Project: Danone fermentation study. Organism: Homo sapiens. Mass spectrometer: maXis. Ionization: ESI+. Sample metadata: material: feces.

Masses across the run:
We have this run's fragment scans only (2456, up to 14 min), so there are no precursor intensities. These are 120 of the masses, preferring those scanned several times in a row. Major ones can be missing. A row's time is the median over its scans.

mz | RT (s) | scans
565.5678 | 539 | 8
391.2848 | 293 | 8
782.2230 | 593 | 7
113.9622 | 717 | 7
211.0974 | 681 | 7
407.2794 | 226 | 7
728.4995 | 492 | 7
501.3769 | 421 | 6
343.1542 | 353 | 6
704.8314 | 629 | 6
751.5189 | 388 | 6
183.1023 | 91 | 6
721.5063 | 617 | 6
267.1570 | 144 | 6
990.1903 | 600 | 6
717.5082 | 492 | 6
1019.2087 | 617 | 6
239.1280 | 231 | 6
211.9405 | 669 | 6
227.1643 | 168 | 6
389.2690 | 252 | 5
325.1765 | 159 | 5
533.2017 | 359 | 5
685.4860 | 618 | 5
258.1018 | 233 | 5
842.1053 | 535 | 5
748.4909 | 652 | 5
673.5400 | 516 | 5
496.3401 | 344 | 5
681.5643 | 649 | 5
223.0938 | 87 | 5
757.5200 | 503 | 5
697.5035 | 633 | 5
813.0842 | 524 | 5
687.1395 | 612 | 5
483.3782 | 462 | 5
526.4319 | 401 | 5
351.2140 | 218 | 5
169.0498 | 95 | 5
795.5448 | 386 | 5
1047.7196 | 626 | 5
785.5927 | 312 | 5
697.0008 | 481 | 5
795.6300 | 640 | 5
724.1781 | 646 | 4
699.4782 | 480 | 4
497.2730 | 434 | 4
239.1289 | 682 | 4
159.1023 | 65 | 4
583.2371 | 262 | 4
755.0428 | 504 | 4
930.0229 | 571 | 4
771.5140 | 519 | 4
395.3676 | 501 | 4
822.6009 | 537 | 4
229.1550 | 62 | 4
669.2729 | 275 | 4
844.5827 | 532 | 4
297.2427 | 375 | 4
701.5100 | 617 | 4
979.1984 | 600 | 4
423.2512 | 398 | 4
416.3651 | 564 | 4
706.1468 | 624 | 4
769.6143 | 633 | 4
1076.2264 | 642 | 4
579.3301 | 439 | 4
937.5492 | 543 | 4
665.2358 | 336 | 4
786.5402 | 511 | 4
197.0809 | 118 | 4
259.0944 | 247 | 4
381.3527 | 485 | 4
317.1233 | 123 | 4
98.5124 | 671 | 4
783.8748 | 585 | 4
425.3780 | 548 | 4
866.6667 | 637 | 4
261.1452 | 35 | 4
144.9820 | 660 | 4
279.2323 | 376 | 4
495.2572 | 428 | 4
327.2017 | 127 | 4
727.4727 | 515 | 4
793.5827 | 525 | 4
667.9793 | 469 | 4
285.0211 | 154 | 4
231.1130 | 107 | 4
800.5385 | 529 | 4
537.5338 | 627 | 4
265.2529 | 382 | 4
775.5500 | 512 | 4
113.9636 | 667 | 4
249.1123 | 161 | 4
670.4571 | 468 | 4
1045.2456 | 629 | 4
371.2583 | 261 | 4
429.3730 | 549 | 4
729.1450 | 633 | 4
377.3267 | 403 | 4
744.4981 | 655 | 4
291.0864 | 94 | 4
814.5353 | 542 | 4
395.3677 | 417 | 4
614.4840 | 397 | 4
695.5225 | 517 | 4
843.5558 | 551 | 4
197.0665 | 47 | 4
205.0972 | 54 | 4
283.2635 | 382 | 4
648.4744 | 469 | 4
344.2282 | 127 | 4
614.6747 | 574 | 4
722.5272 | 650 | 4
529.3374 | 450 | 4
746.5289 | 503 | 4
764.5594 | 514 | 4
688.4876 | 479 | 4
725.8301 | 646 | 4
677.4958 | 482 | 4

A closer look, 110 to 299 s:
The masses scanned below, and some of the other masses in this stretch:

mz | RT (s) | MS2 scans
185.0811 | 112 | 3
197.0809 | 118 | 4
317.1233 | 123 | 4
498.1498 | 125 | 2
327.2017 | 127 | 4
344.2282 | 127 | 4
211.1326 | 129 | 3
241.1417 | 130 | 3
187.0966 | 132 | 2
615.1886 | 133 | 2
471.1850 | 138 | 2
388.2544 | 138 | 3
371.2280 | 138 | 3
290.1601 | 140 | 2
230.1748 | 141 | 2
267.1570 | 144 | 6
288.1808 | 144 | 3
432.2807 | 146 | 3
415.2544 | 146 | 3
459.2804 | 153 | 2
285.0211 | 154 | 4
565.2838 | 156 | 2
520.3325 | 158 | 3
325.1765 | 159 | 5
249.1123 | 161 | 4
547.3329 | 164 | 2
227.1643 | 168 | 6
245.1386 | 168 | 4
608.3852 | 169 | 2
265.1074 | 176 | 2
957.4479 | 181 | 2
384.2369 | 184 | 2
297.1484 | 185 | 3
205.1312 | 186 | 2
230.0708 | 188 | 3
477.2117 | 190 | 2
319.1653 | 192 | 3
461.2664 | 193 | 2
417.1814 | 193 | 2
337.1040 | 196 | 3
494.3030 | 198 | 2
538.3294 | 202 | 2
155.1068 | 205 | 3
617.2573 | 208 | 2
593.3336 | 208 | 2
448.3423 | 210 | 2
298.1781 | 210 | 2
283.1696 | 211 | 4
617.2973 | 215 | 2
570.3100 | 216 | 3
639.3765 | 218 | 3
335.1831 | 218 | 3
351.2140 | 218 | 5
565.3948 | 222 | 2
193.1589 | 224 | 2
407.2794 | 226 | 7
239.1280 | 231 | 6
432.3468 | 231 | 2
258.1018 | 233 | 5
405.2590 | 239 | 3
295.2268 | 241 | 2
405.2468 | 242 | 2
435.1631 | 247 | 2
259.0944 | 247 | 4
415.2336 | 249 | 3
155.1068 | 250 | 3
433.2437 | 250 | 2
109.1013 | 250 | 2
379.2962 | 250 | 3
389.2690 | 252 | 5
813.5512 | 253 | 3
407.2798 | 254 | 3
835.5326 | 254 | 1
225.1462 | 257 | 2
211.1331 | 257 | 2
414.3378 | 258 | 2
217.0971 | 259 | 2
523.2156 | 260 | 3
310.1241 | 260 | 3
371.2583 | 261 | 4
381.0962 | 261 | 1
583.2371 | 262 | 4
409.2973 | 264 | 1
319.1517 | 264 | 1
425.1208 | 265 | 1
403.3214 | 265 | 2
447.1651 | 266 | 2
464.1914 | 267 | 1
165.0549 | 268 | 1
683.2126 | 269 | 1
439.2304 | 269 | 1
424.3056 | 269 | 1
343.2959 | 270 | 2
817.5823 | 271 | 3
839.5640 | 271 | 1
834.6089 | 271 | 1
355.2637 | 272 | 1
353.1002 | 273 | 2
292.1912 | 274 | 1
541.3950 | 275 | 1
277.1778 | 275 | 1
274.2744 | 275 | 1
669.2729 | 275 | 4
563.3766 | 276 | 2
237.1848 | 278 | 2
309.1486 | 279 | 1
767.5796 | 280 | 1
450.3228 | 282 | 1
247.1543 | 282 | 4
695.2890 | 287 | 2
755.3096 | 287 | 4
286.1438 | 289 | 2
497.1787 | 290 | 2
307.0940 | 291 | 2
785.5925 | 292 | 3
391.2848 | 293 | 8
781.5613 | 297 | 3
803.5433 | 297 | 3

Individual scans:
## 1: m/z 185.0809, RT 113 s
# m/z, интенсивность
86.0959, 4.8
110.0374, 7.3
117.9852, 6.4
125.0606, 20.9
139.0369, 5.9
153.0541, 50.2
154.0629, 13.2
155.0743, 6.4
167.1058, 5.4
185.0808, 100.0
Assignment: Ion C9H13O4+, likely [M+H]+ of C9H12O4; structure open. Confidence 0.95.
Chance of each structure for C9H12O4 [M+H]+:
  3,4,5-Trimethoxyphenol, COc1cc(O)cc(OC)c1OC 0.36
  2,4,5-trimethoxyphenol, COc1cc(OC)c(OC)cc1O 0.09
  5-(dimethoxymethyl)benzene-1,3-diol, COC(OC)c1cc(O)cc(O)c1 0.05
  not listed 0.50
Fragment ions:
  m/z 125.0606 C7H9O2+ (loss of C2H4O2)
  m/z 153.0541 C8H9O3+ (loss of CH4O)
  m/z 154.0629 C8H10O3+•
  m/z 185.0808 precursor

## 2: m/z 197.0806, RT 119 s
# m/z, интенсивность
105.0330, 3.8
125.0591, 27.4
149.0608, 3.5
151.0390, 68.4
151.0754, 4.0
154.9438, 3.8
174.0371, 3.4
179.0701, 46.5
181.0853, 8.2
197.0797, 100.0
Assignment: Ion C10H13O4+, likely [M+H]+ of C10H12O4; structure open. Confidence 0.94.
Chance of each structure for C10H12O4 [M+H]+:
  beta-Hydroxypropiovanillone, COc1cc(C(=O)CCO)ccc1O 0.34
  Ethyl vanillate, CCOC(=O)c1ccc(O)c(OC)c1 0.07
  2,4'-dihydroxy-3'-methoxypropiophenone, COc1cc(C(=O)C(C)O)ccc1O 0.03
  not listed 0.56
Fragment ions:
  m/z 105.0330 C7H5O+ (loss of C3H8O3)
  m/z 125.0591 C7H9O2+ (loss of C3H4O2)
  m/z 149.0608 C9H9O2+ (loss of CH4O2)
  m/z 151.0390 C8H7O3+ (loss of C2H6O)
  m/z 151.0754 C9H11O2+ (loss of CH2O2)
  m/z 179.0701 C10H11O3+ (loss of H2O)
  m/z 197.0797 precursor

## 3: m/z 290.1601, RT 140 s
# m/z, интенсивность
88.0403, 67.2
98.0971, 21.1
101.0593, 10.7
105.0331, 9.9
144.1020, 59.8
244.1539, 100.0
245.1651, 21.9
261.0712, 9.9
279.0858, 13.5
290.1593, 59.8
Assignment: Ion formula C13H24NO6+; adduct and structure open. Confidence 0.93.
Fragment ions:
  m/z 88.0403 C3H6NO2+
  m/z 98.0971 C6H12N+
  m/z 101.0593 C5H9O2+
  m/z 105.0331 C7H5O+
  m/z 144.1020 C7H14NO2+
  m/z 244.1539 C12H22NO4+ (loss of CH2O2)
  m/z 290.1593 precursor

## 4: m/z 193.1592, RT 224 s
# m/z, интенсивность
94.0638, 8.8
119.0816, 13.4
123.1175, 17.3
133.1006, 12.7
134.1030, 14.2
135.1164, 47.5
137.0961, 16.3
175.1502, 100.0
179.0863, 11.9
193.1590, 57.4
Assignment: Ion C13H21O+, likely [M+H]+ of C13H20O; structure open.

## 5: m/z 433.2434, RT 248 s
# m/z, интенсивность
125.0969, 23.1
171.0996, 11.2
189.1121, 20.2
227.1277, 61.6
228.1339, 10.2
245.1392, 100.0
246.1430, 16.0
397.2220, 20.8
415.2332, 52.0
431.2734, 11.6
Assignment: Tentative composition C21H37O9+.
Fragment ions:
  m/z 125.0969 C8H13O+
  m/z 189.1121 C9H17O4+
  m/z 227.1277 C12H19O4+
  m/z 245.1392 C12H21O5+
  m/z 397.2220 C21H33O7+ (loss of 2 H2O)
  m/z 415.2332 C21H35O8+ (loss of H2O)

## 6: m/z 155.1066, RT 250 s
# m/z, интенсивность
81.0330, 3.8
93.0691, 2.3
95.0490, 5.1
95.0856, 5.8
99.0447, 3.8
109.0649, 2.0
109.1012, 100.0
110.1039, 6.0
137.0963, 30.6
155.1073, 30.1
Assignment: Ion C9H15O2+, likely [M+H]+ of C9H14O2; structure open. Confidence 0.98.
Chance of each structure for C9H14O2 [M+H]+:
  2-nonen-4-olide, CCCCCC1C=CC(=O)O1 0.43
  2-butan-2-yl-2,3-dihydropyran-6-one, CCC(C)C1CC=CC(=O)O1 0.05
  2-butyl-3-methyl-2H-furan-5-one, CCCCC1OC(=O)C=C1C 0.03
  not listed 0.49
Fragment ions:
  m/z 95.0490 C6H7O+ (loss of C3H8O)
  m/z 95.0856 C7H11+ (loss of C2H4O2)
  m/z 109.1012 C8H13+ (loss of CH2O2)
  m/z 137.0963 C9H13O+ (loss of H2O)
  m/z 155.1073 precursor

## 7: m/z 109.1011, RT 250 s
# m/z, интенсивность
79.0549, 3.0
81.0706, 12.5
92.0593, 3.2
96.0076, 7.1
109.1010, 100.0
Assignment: Ion formula C8H13+; adduct and structure open. Confidence 1.00. Class: Unsaturated hydrocarbons.
Fragment ions:
  m/z 79.0549 C6H7+ (loss of C2H6)
  m/z 81.0706 C6H9+ (loss of C2H4)
  m/z 109.1010 precursor

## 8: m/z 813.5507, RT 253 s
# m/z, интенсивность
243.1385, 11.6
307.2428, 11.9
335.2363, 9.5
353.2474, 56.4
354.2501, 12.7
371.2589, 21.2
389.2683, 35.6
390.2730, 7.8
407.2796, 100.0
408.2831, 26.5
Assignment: Ion formula C48H77O10+; adduct and structure open. Confidence 1.00.
Fragment ions:
  m/z 243.1385 C16H19O2+
  m/z 307.2428 C23H31+
  m/z 335.2363 C24H31O+
  m/z 353.2474 C24H33O2+
  m/z 371.2589 C24H35O3+
  m/z 389.2683 C24H37O4+
  m/z 407.2796 C24H39O5+

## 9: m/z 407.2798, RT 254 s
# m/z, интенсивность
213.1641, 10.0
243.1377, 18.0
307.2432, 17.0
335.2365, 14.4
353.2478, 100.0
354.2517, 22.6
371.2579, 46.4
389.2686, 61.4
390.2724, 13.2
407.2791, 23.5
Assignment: Level 3: C24H38O5 | [M+H]+ | 3-alpha-7-beta-12-keto or isomer | CC(CCC(=O)O)C1CCC2C3C(O)CC4CC(O)CCC4(C)C3CC(=O)C12C Ambiguous: 7-Ketodeoxycholic acid (CC(CCC(=O)O)C1CCC2C3C(=O)CC4CC(O)CCC4(C)C3CC(O)C12C) fits too.
Fragment ions:
  m/z 213.1641 C16H21+
  m/z 307.2432 C23H31+
  m/z 335.2365 C24H31O+
  m/z 353.2478 C24H33O2+ (loss of 3 H2O)
  m/z 371.2579 C24H35O3+ (loss of 2 H2O)
  m/z 389.2686 C24H37O4+ (loss of H2O)
  m/z 407.2791 precursor

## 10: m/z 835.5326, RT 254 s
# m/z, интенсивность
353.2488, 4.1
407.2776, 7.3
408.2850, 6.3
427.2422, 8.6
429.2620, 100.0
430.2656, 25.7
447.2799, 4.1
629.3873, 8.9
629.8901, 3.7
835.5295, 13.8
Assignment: Appears at about the same time as scan 9, and the two masses fit one molecule, C24H38O5, as [M+H]+ there and [2M+Na]+ here. So this ion is probably C48H76NaO10+.
Fragment ions:
  m/z 353.2488 C24H33O2+
  m/z 407.2776 C22H40NaO5+
  m/z 427.2422 C33H31+
  m/z 429.2620 C24H38NaO5+
  m/z 835.5295 precursor

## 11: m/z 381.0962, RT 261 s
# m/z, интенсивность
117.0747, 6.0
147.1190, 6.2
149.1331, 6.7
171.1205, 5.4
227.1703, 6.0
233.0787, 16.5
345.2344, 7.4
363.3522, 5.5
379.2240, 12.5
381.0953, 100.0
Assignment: Tentative composition C19H18NaO7+. A better scan would help confirm this.

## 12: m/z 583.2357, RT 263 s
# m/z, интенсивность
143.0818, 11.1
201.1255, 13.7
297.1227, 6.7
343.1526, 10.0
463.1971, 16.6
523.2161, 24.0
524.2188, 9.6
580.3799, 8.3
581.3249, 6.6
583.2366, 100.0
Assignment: Tentative composition C26H40NaO13+.

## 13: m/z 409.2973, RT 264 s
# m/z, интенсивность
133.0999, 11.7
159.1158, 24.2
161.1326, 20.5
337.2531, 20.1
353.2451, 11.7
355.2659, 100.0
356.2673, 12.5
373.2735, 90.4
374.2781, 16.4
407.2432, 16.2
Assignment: Precursor loses 3 H2O to 355.2659. Low-mass fragments fit 161.1326 C12H17+.

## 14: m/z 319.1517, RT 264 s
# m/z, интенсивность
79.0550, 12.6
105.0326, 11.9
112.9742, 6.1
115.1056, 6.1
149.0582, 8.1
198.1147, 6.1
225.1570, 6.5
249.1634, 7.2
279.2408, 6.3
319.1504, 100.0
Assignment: Tentative composition C16H24NaO5+. A better scan would help confirm this.

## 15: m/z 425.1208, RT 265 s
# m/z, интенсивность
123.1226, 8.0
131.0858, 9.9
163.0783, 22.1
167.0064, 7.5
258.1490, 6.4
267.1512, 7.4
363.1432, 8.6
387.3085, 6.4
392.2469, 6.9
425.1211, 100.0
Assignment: Tentative composition C21H22NaO8+. A better scan would help confirm this.

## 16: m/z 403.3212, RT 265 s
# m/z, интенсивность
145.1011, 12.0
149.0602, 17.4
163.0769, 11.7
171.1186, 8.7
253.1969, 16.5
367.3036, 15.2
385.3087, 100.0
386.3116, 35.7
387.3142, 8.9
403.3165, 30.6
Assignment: Ion formula C26H43O3+; adduct and structure open.

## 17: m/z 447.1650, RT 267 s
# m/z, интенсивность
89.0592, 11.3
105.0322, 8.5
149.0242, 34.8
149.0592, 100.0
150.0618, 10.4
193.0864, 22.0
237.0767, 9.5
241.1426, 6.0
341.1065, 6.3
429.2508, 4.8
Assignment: Tentative composition C23H27O9+. Confidence 0.90.
Chance of each structure for C23H26O9 [M+H]+:
  O=C(OCCOCCOCCOCCOC(=O)c1ccccc1C(=O)O)c1ccccc1 (in silico) 0.13
  O=C(OCCOCCOC(=O)c1ccccc1C(=O)OCCOCCO)c1ccccc1 (in silico) 0.06
  not listed 0.81
Fragment ions:
  m/z 89.0592 C4H9O2+
  m/z 149.0242 C8H5O3+
  m/z 149.0592 C9H9O2+
  m/z 193.0864 C11H13O3+
  m/z 237.0767 C12H13O5+

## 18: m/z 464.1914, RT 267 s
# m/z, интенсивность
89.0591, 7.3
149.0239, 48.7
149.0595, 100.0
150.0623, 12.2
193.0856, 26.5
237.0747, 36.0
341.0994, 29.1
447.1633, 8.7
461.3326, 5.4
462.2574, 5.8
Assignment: Ion C23H30NO9+, likely [M+NH4]+ of C23H26O9; structure open. Confidence 0.93. Class: Benzene and substituted derivatives.
Fragment ions:
  m/z 89.0591 C4H9O2+
  m/z 149.0239 C8H5O3+
  m/z 149.0595 C9H9O2+
  m/z 193.0856 C11H13O3+

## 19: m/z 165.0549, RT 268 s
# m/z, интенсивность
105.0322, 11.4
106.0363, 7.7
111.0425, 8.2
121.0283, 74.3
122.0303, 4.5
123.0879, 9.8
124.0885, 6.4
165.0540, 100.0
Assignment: Ion formula C9H9O3+; adduct and structure open. A better scan would help confirm this. Confidence 0.98.
Fragment ions:
  m/z 121.0283 C7H5O2+ (loss of C2H4O)
  m/z 165.0540 precursor

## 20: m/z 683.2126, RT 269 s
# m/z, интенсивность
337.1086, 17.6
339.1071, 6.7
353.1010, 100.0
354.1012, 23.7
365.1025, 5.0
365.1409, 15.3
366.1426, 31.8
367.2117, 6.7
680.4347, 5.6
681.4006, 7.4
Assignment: Tentative composition C36H36NaO12+. A better scan would help confirm this. Confidence 0.76.
Fragment ions:
  m/z 337.1086 C20H17O5+
  m/z 339.1071 C16H19O8+
  m/z 354.1012 C25H15NaO+•
  m/z 365.1025 C21H17O6+

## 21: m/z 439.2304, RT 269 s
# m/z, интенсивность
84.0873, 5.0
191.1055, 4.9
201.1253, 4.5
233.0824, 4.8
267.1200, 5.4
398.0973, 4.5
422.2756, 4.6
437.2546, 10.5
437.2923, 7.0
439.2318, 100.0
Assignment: No confident match or formula.

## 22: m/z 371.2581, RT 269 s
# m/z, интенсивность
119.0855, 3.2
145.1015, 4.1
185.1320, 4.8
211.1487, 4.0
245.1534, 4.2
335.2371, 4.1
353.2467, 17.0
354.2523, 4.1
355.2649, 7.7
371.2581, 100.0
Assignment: Ion formula C24H35O3+; adduct and structure open. Confidence 0.99. Class: Steroids and steroid derivatives.
Chance of each structure:
  3beta,7alpha,12alpha-Trihydroxychol-5-en-24-oic Acid, CC(CCC(=O)O)C1CCC2C3C(O)C=C4CC(O)CCC4(C)C3CC(O)C12C as [M+H-2H2O]+ 0.06
  3-Oxo-5beta-chola-7,9(11)-dien-24-oic Acid, CC(CCC(=O)O)C1CCC2C3=CCC4CC(=O)CCC4(C)C3=CCC21C as [M+H]+ 0.04
  not listed 0.90
Fragment ions:
  m/z 119.0855 C9H11+
  m/z 145.1015 C11H13+
  m/z 185.1320 C14H17+
  m/z 211.1487 C16H19+
  m/z 245.1534 C16H21O2+
  m/z 335.2371 C24H31O+ (loss of 2 H2O)
  m/z 353.2467 C24H33O2+ (loss of H2O)
  m/z 371.2581 precursor

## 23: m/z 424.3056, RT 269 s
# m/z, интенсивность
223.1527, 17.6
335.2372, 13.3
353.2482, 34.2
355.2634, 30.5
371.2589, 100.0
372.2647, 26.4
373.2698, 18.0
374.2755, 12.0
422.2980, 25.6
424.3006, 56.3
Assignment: Tentative formulas, best first: C24H42NO5+, score 0.13.

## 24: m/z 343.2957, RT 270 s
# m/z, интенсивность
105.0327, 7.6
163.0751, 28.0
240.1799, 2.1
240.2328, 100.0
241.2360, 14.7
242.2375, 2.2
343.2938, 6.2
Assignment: Tentative composition C19H39N2O3+. A better scan would help confirm this. Confidence 0.87.
Fragment ions:
  m/z 105.0327 C7H5O+
  m/z 163.0751 C10H11O2+
  m/z 240.2328 C15H30NO+
  m/z 343.2938 precursor

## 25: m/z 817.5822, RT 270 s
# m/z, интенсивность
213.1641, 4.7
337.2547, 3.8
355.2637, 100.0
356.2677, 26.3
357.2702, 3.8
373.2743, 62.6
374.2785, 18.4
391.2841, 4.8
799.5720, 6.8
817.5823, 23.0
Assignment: Ion formula C48H81O10+; adduct and structure open. Confidence 1.00. Class: Steroids and steroid derivatives.
Fragment ions:
  m/z 213.1641 C16H21+
  m/z 355.2637 C24H35O2+
  m/z 373.2743 C24H37O3+
  m/z 391.2841 C24H39O4+
  m/z 799.5720 C48H79O9+ (loss of H2O)
  m/z 817.5823 precursor

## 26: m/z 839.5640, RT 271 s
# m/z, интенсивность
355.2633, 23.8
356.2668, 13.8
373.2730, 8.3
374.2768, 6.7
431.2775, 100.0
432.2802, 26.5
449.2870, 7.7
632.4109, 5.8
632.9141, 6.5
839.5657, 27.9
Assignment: Ion formula C48H80NaO10+; adduct and structure open. Confidence 1.00.
Fragment ions:
  m/z 355.2633 C24H35O2+
  m/z 431.2775 C24H40NaO5+
  m/z 449.2870 C24H42NaO6+
  m/z 839.5657 precursor

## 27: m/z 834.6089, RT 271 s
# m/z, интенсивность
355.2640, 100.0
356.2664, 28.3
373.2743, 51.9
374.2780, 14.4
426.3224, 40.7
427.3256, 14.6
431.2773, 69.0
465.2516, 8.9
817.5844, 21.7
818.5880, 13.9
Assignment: Ion formula C48H84NO10+; adduct and structure open. Confidence 0.97.
Fragment ions:
  m/z 355.2640 C24H35O2+
  m/z 373.2743 C24H37O3+
  m/z 426.3224 C24H44NO5+
  m/z 817.5844 C48H81O10+ (loss of NH3)
  m/z 818.5880 C48H82O10+•

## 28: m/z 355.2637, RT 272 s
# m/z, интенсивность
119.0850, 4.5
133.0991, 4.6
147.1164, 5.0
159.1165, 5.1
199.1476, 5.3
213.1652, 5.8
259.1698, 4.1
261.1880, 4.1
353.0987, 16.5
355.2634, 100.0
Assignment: Ion C24H35O2+, likely [M+H-2H2O]+ of C24H38O4; structure open. Confidence 0.86.
Fragment ions:
  m/z 119.0850 C9H11+
  m/z 147.1164 C11H15+
  m/z 159.1165 C12H15+
  m/z 199.1476 C15H19+
  m/z 259.1698 C17H23O2+ (loss of C7H12)
  m/z 355.2634 precursor

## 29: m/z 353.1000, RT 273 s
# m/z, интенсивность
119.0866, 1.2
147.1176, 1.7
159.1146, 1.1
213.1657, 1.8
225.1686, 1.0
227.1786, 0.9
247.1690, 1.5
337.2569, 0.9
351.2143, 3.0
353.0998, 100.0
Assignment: Tentative composition C18H18NaO6+. A better scan would help confirm this.

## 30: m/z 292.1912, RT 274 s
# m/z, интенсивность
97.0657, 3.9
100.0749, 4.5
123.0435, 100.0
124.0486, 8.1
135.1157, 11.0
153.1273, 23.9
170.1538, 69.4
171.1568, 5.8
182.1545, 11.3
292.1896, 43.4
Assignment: Tentatively N-[(3,4-dihydroxyphenyl)methyl]-8-methylnon-6-enamide, CC(C)C=CCCCCC(=O)NCc1ccc(O)c(O)c1 (C17H25NO3, [M+H]+). Confidence 0.59.
Chance of each structure for C17H25NO3 [M+H]+:
  N-[(3,4-dihydroxyphenyl)methyl]-8-methylnon-6-enamide, CC(C)C=CCCCCC(=O)NCc1ccc(O)c(O)c1 0.59
  not listed 0.41
Fragment ions:
  m/z 100.0749 C5H10NO+
  m/z 123.0435 C7H7O2+
  m/z 153.1273 C10H17O+
  m/z 170.1538 C10H20NO+
  m/z 182.1545 C11H20NO+
  m/z 292.1896 precursor

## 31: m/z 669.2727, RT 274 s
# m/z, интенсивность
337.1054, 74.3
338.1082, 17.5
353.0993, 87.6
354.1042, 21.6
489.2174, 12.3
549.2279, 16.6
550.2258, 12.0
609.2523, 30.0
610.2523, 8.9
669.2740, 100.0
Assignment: Tentative composition C30H46NaO15+. A better scan would help confirm this. Confidence 0.81.
Fragment ions:
  m/z 489.2174 C19H37O14+
  m/z 550.2258 C24H38O14+•
  m/z 609.2523 C28H42NaO13+ (loss of C2H4O2)
  m/z 669.2740 precursor

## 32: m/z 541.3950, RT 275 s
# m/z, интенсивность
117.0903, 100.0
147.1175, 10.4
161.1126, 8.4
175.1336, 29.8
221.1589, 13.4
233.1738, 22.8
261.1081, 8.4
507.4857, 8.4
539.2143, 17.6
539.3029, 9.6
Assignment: [M+H]+ of C27H56O10, probably PPG (9), CC(O)COC(C)COC(C)COC(C)COC(C)COC(C)COC(C)COC(C)COC(C)CO. Confidence 0.85.
Chance of each structure for C27H56O10 [M+H]+:
  PPG (9), CC(O)COC(C)COC(C)COC(C)COC(C)COC(C)COC(C)COC(C)COC(C)CO 0.85
  not listed 0.15
Fragment ions:
  m/z 117.0903 C6H13O2+
  m/z 147.1175 C11H15+
  m/z 175.1336 C9H19O3+

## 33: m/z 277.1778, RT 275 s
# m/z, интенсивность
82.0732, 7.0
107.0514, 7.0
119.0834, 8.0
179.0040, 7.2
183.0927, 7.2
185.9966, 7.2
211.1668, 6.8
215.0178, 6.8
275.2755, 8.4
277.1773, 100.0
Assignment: Tentative composition C15H26NaO3+. A better scan would help confirm this.

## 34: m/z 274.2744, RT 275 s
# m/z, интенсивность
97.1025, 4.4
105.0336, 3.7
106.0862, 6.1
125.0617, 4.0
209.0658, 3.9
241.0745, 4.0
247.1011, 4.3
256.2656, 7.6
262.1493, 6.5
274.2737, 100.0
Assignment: Tentative composition C16H36NO2+.

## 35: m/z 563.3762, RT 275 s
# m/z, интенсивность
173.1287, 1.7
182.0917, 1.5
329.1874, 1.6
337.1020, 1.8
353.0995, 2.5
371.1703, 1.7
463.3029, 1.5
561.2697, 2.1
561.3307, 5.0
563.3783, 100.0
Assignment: Comes out with scan 32, and the two masses fit one molecule, C27H56O10, as [M+H]+ there and [M+Na]+ here. The ion is then C27H56NaO10+.

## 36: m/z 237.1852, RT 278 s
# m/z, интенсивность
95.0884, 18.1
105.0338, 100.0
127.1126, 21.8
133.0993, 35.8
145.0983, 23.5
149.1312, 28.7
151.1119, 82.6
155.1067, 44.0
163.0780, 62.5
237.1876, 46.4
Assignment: Ion formula C15H25O2+; adduct and structure open.

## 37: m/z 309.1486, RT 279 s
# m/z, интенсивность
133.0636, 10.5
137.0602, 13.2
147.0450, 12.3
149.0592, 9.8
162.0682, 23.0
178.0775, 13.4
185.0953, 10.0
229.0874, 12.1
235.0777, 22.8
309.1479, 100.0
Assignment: Ion formula C20H21O3+; adduct and structure open.

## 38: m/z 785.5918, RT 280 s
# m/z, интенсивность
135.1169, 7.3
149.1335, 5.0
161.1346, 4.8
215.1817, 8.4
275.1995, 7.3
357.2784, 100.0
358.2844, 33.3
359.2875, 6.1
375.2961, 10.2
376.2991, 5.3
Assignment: Ion formula C48H81O8+; adduct and structure open. Confidence 0.99.
Fragment ions:
  m/z 135.1169 C10H15+
  m/z 149.1335 C11H17+
  m/z 357.2784 C24H37O2+

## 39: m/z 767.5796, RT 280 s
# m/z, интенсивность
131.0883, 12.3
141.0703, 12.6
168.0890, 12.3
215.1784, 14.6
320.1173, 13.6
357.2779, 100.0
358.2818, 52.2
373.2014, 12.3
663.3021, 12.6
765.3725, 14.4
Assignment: Tentative composition C48H79O7+. A better scan would help confirm this.

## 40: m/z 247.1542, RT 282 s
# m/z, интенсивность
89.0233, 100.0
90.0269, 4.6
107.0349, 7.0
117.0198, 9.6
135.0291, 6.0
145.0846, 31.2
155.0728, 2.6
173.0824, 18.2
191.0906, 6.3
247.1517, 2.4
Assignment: Ion C12H23O5+, likely [M+H]+ of C12H22O5; structure open. A better scan would help confirm this. Confidence 0.93.
Chance of each structure for C12H22O5 [M+H]+:
  dibutyl (s)-malate, CCCCOC(=O)CC(O)C(=O)OCCCC 0.17
  butyl 2-(2-butoxy-2-oxoethoxy)acetate, CCCCOC(=O)COCC(=O)OCCCC 0.05
  not listed 0.78
Fragment ions:
  m/z 89.0233 C3H5O3+
  m/z 107.0349 C3H7O4+
  m/z 135.0291 C4H7O5+
  m/z 191.0906 C8H15O5+ (loss of C4H8)
  m/z 247.1517 precursor

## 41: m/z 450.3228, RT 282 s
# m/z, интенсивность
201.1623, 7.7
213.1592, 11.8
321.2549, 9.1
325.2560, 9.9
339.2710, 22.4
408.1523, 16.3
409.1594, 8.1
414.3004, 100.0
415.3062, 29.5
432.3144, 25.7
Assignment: Tentatively glycodeoxycholic acid, CC(CCC(=O)NCC(=O)O)C1CCC2C3CCC4CC(O)CCC4(C)C3CC(O)C12C (C26H43NO5, [M+H]+).

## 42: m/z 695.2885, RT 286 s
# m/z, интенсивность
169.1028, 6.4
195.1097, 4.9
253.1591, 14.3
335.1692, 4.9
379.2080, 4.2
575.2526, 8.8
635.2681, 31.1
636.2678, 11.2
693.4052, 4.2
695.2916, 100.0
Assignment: Ion formula C32H48NaO15+; adduct and structure open. Confidence 0.92.
Fragment ions:
  m/z 253.1591 C18H21O+
  m/z 635.2681 C30H44NaO13+ (loss of C2H4O2)
  m/z 695.2916 precursor

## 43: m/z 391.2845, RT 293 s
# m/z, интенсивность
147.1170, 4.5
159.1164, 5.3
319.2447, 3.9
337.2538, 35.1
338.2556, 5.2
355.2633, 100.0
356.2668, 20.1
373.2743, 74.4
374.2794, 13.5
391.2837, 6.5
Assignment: Ion formula C24H39O4+; adduct and structure open. May be an in-source fragment. Confidence 1.00.
Fragment ions:
  m/z 147.1170 C11H15+
  m/z 159.1164 C12H15+
  m/z 337.2538 C24H33O+ (loss of 3 H2O)
  m/z 355.2633 C24H35O2+ (loss of 2 H2O)
  m/z 373.2743 C24H37O3+ (loss of H2O)
  m/z 391.2837 precursor

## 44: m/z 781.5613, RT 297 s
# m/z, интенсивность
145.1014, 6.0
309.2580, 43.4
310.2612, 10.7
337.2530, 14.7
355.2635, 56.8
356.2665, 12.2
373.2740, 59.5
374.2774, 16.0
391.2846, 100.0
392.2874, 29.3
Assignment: Ion formula C48H77O8+; adduct and structure open. Confidence 1.00. Class: Steroids and steroid derivatives.
Fragment ions:
  m/z 145.1014 C11H13+
  m/z 309.2580 C23H33+
  m/z 337.2530 C24H33O+
  m/z 355.2635 C24H35O2+
  m/z 373.2740 C24H37O3+
  m/z 391.2846 C24H39O4+

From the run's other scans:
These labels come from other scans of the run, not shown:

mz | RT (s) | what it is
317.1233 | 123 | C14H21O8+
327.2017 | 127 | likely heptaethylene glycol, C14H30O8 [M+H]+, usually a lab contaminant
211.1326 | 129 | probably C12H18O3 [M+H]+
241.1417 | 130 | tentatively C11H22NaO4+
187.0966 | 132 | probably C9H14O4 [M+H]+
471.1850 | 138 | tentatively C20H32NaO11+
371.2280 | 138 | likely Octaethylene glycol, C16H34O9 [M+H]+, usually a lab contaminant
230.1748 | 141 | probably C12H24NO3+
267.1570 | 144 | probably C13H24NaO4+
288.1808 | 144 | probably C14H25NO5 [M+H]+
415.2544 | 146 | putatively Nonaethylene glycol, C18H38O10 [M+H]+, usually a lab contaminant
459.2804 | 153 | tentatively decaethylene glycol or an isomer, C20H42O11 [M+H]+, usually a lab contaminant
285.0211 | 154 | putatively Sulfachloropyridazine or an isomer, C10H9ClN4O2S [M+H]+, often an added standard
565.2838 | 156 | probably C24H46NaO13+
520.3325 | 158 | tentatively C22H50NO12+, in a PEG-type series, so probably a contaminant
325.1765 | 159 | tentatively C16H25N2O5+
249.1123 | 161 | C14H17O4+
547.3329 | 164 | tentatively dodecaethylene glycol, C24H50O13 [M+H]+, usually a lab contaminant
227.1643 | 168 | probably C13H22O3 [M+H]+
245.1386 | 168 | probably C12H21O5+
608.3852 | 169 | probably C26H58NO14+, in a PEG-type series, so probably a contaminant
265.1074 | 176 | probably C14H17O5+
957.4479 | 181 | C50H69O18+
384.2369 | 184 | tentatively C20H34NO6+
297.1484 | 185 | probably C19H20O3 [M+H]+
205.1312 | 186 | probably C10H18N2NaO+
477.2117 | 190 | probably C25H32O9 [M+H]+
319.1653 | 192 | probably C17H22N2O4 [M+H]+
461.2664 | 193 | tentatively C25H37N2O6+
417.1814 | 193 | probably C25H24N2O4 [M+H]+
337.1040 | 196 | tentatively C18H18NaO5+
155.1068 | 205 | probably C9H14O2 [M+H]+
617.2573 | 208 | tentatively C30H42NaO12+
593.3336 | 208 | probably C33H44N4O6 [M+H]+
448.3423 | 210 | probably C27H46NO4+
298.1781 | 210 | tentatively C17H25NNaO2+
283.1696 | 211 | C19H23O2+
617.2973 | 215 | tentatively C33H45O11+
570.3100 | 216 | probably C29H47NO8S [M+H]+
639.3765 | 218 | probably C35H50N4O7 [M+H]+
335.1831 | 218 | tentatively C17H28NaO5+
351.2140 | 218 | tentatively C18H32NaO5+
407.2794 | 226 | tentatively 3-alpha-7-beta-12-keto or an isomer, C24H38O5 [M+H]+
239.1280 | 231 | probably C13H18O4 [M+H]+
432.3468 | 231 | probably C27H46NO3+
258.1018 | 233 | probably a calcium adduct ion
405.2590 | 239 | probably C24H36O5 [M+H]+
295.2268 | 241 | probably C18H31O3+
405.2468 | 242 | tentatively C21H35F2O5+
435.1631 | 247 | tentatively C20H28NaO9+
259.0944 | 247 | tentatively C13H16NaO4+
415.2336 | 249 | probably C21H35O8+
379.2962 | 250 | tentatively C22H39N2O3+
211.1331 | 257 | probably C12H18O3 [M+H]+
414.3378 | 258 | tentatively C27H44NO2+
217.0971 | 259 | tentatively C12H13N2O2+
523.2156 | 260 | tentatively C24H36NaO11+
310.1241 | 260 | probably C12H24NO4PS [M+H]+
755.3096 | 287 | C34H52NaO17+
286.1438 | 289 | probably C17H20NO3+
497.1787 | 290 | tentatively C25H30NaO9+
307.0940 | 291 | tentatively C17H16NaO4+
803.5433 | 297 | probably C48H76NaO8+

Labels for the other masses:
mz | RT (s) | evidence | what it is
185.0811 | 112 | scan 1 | probably C9H12O4 [M+H]+
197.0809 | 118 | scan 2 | probably C10H12O4 [M+H]+
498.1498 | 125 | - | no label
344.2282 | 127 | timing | probably [M+NH4]+ of the molecule that gives 327.2017 (likely heptaethylene glycol), usually a lab contaminant
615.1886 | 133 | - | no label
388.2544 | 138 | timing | probably [M+NH4]+ of the molecule that gives 371.2280 (likely Octaethylene glycol), usually a lab contaminant
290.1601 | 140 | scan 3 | C13H24NO6+
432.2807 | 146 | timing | probably [M+NH4]+ of the molecule that gives 415.2544 (putatively Nonaethylene glycol), usually a lab contaminant
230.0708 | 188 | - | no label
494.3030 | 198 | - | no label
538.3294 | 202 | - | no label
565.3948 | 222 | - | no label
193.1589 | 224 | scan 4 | probably C13H20O [M+H]+
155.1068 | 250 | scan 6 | probably C9H14O2 [M+H]+
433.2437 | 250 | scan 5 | tentatively C21H37O9+
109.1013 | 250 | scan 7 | C8H13+
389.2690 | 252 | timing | probably [M+H-H2O]+ of the molecule that gives 407.2798 (tentatively 3-alpha-7-beta-12-keto or an isomer)
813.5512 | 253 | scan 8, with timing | probably [2M+H]+ of the molecule that gives 407.2798 (tentatively 3-alpha-7-beta-12-keto or an isomer)
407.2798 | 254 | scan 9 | tentatively 3-alpha-7-beta-12-keto or an isomer, C24H38O5 [M+H]+
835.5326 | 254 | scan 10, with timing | probably [2M+Na]+ of the molecule that gives 407.2798 (tentatively 3-alpha-7-beta-12-keto or an isomer)
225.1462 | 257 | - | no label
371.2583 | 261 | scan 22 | C24H35O3+
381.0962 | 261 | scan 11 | tentatively C19H18NaO7+
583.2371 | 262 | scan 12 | tentatively C26H40NaO13+
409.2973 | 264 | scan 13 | no label
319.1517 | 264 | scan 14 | tentatively C16H24NaO5+
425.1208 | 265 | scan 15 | tentatively C21H22NaO8+
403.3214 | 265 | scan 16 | probably C26H43O3+
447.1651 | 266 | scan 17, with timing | probably [M+H]+ of the molecule that gives 464.1914 (C23H26O9)
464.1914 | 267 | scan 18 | probably C23H26O9 [M+NH4]+
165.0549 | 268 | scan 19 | probably C9H9O3+
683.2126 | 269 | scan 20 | tentatively C36H36NaO12+
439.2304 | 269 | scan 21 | no label
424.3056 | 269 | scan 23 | no label
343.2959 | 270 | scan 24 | tentatively C19H39N2O3+
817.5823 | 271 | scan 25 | C48H81O10+
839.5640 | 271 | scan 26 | C48H80NaO10+
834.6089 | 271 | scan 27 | C48H84NO10+
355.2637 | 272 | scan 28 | probably C24H38O4 [M+H-2H2O]+
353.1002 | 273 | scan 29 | tentatively C18H18NaO6+
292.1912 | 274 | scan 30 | tentatively N-[(3,4-dihydroxyphenyl)methyl]-8-methylnon-6-enamide, C17H25NO3 [M+H]+
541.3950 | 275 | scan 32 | likely PPG (9), C27H56O10 [M+H]+, usually a lab contaminant
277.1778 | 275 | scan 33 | tentatively C15H26NaO3+
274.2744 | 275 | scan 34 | tentatively C16H36NO2+
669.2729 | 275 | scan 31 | tentatively C30H46NaO15+
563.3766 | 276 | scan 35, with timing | probably [M+Na]+ of the molecule that gives 541.3950 (likely PPG (9)), usually a lab contaminant
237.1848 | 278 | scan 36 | probably C15H25O2+
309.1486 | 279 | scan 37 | probably C20H21O3+
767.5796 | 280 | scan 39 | tentatively C48H79O7+
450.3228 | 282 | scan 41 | tentatively glycodeoxycholic acid, C26H43NO5 [M+H]+
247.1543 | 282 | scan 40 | probably C12H22O5 [M+H]+
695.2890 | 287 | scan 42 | C32H48NaO15+
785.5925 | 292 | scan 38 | C48H81O8+
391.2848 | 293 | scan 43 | C24H39O4+
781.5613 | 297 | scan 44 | C48H77O8+

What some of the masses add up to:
- At 127 s, 2 masses probably come from one molecule, likely heptaethylene glycol (C14H30O8), usually a lab contaminant: 327.2017 [M+H]+ and 344.2282 [M+NH4]+.
- At 138 s, 2 masses probably come from one molecule, likely Octaethylene glycol (C16H34O9), usually a lab contaminant: 371.2280 [M+H]+ and 388.2544 [M+NH4]+.
- At 146 s, 2 masses probably come from one molecule, putatively Nonaethylene glycol (C18H38O10), usually a lab contaminant: 415.2544 [M+H]+ and 432.2807 [M+NH4]+.
- At 254 s, 4 masses probably come from one molecule, tentatively 3-alpha-7-beta-12-keto or an isomer (C24H38O5): 407.2798 [M+H]+, 389.2690 [M+H-H2O]+, 813.5512 [2M+H]+ and 835.5326 [2M+Na]+.
- At 267 s, 2 masses probably come from one molecule, C23H26O9: 464.1914 [M+NH4]+ and 447.1651 [M+H]+.
- At 275 s, 2 masses probably come from one molecule, likely PPG (9) (C27H56O10), usually a lab contaminant: 541.3950 [M+H]+ and 563.3766 [M+Na]+.